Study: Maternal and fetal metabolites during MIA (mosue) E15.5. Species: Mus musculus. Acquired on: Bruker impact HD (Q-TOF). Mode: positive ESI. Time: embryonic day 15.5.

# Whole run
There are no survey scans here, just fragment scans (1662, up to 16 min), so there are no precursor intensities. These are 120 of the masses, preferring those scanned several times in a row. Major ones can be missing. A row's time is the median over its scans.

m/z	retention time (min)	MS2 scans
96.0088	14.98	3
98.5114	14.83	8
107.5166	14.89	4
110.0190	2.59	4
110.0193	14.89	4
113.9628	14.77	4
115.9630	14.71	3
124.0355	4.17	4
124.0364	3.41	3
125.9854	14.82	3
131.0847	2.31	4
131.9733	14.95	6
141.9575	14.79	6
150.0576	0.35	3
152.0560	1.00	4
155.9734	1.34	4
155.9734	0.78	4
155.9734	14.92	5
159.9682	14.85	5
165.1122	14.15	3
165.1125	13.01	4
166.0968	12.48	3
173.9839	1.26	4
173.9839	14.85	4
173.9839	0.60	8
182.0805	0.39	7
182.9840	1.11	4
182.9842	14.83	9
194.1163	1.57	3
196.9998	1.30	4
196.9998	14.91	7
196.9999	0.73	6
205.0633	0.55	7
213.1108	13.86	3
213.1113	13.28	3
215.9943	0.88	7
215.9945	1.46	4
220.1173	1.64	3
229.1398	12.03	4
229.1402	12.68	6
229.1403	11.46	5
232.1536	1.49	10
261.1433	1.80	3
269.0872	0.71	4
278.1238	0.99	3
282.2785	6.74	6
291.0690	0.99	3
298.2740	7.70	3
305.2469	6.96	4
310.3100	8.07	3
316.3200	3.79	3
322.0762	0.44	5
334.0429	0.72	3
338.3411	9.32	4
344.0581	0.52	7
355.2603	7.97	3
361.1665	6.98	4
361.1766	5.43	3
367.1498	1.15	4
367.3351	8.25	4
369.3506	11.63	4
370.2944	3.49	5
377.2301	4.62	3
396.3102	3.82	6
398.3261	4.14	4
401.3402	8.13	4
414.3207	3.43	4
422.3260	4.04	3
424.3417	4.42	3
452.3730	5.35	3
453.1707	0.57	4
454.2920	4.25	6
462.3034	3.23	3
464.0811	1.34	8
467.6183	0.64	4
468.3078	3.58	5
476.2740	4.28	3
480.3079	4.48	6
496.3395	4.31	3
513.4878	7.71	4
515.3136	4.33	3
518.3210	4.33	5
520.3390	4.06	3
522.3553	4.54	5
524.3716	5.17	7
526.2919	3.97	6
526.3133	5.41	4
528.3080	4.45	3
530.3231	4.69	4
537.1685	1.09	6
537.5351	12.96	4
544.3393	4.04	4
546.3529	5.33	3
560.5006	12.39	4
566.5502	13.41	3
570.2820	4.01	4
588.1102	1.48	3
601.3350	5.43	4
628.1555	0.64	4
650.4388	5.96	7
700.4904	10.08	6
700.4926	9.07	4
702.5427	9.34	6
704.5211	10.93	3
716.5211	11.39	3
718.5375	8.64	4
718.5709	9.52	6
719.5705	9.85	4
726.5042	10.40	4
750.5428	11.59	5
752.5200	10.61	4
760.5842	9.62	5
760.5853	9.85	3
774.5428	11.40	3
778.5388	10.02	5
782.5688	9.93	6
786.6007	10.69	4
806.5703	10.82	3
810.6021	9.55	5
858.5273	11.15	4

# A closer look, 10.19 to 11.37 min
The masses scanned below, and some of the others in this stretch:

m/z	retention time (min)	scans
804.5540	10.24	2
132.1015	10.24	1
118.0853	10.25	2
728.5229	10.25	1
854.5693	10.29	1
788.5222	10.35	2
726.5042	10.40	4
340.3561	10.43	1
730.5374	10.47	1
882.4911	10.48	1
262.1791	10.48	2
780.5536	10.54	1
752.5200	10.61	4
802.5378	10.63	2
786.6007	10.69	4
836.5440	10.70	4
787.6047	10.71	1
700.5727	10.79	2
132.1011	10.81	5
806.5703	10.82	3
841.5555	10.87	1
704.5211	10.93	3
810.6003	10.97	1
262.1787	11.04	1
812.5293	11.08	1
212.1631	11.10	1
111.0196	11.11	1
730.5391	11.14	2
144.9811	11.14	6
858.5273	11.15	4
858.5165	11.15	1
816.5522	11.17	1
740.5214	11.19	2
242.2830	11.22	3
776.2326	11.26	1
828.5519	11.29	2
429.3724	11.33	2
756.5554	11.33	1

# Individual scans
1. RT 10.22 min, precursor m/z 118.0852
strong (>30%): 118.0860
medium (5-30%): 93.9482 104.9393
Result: Best ion formula, uncertain: C5H12NO2+.

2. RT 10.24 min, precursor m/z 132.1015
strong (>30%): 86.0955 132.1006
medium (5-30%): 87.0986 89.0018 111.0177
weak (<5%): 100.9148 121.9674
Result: C6H14NO2+; most likely C6H13NO2 as [M+H]+. No structure assigned. A better scan would help confirm this.
Structure candidates for C6H13NO2 [M+H]+, most likely first: 13% Isoleucine, CCC(C)C(N)C(=O)O | 4% Leucine, CC(C)CC(N)C(=O)O | 83% other
Assigned peaks: 132.1006 = C6H14NO2+ (precursor) | 86.0955 = C5H12N+ (CH2O2 lost)

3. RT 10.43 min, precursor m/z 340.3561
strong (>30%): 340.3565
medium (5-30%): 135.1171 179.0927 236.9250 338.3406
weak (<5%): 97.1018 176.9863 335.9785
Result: Best ion formula, uncertain: C22H46NO+.

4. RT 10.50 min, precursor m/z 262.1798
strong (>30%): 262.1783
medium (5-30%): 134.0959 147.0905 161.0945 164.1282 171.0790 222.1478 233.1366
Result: C16H24NO2+; most likely C16H23NO2 as [M+H]+. No structure assigned.

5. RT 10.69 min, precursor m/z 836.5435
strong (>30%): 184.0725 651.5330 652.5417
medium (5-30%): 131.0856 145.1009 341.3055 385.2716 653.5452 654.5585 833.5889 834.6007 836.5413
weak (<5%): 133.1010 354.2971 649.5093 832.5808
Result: Lipid: PS 40:6 (C46H78NO10P, [M+H]+).
Assigned peaks: 836.5413 = C46H79NO10P+ (precursor) | 652.5417 = C39H75NO4P+ (C7H4O6 lost) | 651.5330 = C43H71O4+ (C3H8NO6P lost) | 385.2716 = C25H37O3+ | 354.2971 = C21H40NO3+ | 145.1009 = C11H13+ | 133.1010 = C10H13+ | 131.0856 = C10H11+

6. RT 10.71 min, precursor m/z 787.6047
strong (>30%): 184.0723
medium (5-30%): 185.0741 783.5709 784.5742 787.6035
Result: The ion is C44H85NO8P+. Likely class: Glycerophospholipids. The selected precursor is its M+1 isotope peak.

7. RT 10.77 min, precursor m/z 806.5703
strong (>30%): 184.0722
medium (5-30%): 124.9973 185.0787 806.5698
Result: C46H81NO8P+; most likely C46H80NO8P as [M+H]+. No structure assigned. Likely class: Glycerophospholipids.
Assigned peaks: 806.5698 = C46H81NO8P+ (precursor) | 184.0722 = C5H15NO4P+

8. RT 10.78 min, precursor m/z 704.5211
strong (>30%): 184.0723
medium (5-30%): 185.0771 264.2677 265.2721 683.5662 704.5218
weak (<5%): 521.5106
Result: phosphatidylcholine; PC 30:1; C38H74NO8P; [M+H]+. Only the total of carbons and double bonds is known.
Assigned peaks: 704.5218 = C38H75NO8P+ (precursor) | 264.2677 = C18H34N+ | 184.0723 = C5H15NO4P+

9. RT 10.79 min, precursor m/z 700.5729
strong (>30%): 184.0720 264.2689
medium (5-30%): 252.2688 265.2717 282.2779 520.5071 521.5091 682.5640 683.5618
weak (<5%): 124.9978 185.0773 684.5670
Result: HexCer 18:1;O2/16:0, C40H77NO8, [M+H]+; hexosylceramide by its class-specific fragments.
Assigned peaks: 520.5071 = C34H66NO2+ (C6H12O6 lost) | 282.2779 = C18H36NO+

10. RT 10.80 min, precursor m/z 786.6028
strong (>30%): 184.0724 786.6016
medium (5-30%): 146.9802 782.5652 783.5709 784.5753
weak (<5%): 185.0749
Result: The ion is C44H85NO8P+. Likely class: Glycerophospholipids.
Assigned peaks: 786.6016 = C44H85NO8P+ (precursor) | 184.0724 = C5H15NO4P+

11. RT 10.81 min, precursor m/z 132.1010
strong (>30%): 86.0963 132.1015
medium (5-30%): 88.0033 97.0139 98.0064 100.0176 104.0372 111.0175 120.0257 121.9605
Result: C6H14NO2+; most likely C6H13NO2 as [M+H]+. No structure assigned.
Structure candidates for C6H13NO2 [M+H]+, most likely first: 33% Leucine, CC(C)CC(N)C(=O)O | 6% Isoleucine, CCC(C)C(N)C(=O)O | 61% other
Assigned peaks: 132.1015 = C6H14NO2+ (precursor) | 86.0963 = C5H12N+ (CH2O2 lost)

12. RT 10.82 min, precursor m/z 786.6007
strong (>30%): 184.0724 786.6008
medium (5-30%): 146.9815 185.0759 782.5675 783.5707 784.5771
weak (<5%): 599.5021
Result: The ion is C44H85NO8P+. Likely class: Glycerophospholipids.
Assigned peaks: 786.6008 = C44H85NO8P+ (precursor) | 184.0724 = C5H15NO4P+

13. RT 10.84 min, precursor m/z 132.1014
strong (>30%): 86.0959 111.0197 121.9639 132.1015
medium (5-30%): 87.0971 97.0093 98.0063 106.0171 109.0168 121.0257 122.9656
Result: C6H14NO2+; most likely C6H13NO2 as [M+H]+. No structure assigned.

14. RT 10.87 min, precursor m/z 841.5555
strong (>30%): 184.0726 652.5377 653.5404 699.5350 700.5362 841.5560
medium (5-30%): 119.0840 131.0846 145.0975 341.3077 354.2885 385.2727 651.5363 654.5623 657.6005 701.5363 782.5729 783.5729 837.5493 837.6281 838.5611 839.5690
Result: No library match. No confident formula. Precursor loses C2H8NO4P to 700.5362. Small ions: 131.0846 C10H11+.

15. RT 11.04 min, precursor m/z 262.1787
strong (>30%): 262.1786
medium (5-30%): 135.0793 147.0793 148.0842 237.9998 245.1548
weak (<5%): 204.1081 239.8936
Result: Best ion formula, uncertain: C16H24NO2+. A better scan would help confirm this.

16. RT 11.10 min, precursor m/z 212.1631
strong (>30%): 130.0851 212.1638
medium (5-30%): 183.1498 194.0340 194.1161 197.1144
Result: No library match. Tentative formulas, best first: C12H22NO2+ 0.15.

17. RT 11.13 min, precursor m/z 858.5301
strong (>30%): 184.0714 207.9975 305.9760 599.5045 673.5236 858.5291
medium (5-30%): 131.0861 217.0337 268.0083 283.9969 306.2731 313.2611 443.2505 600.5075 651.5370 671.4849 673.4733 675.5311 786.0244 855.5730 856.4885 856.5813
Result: A weak lead: PS 42:9, C48H76NO10P, [M+H]+. A better scan would help confirm this.
Assigned peaks: 858.5291 = C48H77NO10P+ (precursor) | 675.5311 = C45H71O4+ (C3H6NO6P lost) | 599.5045 = C42H65NO+• | 305.9760 = C9H7O10P+• | 217.0337 = C8H9O7+ | 184.0714 = C5H15NO4P+

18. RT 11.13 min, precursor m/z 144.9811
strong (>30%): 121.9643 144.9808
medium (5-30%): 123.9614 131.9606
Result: Reads as inorganic or metal-containing ion.

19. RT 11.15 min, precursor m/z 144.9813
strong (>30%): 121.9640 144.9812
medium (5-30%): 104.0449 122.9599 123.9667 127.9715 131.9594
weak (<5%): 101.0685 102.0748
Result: Reads as inorganic or metal-containing ion.

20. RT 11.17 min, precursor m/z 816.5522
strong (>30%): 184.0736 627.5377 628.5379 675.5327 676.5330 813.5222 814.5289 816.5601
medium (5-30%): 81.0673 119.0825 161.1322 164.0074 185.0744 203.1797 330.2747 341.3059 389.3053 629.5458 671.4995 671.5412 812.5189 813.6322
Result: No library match. No confident formula. Precursor loses C2H8NO4P to 675.5327. Small ions: 161.1322 C12H17+.

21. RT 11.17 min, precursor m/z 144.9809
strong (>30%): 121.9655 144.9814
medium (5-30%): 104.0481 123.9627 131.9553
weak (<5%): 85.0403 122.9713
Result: Best ion formula, uncertain: C2H7ClO3P+. A better scan would help confirm this. Some main peaks are unassigned, so the spectrum may be mixed.

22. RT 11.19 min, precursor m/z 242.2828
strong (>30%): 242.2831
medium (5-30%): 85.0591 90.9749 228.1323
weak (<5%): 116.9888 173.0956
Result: Best ion formula, uncertain: C16H36N+.

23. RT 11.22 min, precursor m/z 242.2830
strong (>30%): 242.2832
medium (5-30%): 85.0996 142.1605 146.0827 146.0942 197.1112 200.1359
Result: Best ion formula, uncertain: C16H36N+.

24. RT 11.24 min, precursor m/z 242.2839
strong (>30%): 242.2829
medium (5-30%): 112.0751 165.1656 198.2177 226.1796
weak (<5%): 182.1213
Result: The ion is C16H36N+.

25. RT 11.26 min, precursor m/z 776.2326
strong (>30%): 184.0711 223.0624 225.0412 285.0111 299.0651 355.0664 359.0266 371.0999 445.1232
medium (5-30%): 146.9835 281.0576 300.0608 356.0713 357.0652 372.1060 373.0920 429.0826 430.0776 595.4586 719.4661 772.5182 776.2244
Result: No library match. No confident formula.

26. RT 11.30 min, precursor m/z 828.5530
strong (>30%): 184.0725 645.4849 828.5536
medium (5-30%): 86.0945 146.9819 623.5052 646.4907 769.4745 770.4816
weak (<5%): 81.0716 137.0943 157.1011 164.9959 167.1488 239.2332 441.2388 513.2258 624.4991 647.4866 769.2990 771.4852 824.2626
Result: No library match. No confident formula. Precursor loses C3H9N to 769.4745. Small ions: 157.1011 C12H13+.

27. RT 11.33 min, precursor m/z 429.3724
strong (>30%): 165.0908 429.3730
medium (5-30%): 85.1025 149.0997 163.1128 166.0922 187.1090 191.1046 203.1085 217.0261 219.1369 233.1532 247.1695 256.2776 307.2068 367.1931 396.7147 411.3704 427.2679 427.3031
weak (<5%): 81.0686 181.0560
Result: The ion is C29H49O2+.

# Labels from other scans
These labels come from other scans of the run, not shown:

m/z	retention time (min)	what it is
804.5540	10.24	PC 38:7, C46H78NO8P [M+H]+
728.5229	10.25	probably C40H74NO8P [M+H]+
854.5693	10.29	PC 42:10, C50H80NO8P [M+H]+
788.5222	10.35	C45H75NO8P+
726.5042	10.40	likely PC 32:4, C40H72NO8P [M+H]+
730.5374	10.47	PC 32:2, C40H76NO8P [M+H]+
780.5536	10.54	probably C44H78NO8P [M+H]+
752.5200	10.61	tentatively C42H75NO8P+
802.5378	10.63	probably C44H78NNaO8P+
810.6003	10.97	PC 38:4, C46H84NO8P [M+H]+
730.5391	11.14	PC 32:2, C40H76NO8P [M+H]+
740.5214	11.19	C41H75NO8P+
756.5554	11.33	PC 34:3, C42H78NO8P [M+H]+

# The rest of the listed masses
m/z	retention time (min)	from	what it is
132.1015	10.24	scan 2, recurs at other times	probably C6H13NO2 [M+H]+ (perhaps background, or a peak's tail)
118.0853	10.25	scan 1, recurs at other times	tentatively C5H12NO2+ (perhaps background, or a peak's tail)
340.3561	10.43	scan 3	tentatively C22H46NO+
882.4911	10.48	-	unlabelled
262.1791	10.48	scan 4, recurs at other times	probably C16H23NO2 [M+H]+ (perhaps background, or a peak's tail)
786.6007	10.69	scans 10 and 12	C44H85NO8P+
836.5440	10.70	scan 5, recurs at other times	PS 40:6, C46H78NO10P [M+H]+ (perhaps background, or a peak's tail)
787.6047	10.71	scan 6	perhaps an isotope peak of C44H85NO8P+
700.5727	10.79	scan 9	HexCer 18:1;O2/16:0, C40H77NO8 [M+H]+
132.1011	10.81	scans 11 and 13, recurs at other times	probably C6H13NO2 [M+H]+ (perhaps background, or a peak's tail)
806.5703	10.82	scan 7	probably C46H80NO8P [M+H]+
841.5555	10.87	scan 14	unlabelled
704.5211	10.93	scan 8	PC 30:1, C38H74NO8P [M+H]+
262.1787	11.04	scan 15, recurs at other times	tentatively C16H24NO2+ (perhaps background, or a peak's tail)
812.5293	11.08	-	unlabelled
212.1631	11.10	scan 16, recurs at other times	unlabelled (perhaps background, or a peak's tail)
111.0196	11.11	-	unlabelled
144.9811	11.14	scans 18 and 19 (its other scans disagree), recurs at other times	probably an inorganic or metal-containing ion (perhaps background, or a peak's tail)
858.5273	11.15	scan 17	tentatively PS 42:9, C48H76NO10P [M+H]+
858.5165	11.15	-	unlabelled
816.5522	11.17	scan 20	unlabelled
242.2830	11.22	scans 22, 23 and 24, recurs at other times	tentatively C16H36N+ (perhaps background, or a peak's tail)
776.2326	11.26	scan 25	unlabelled
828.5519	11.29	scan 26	unlabelled
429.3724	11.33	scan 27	probably C29H49O2+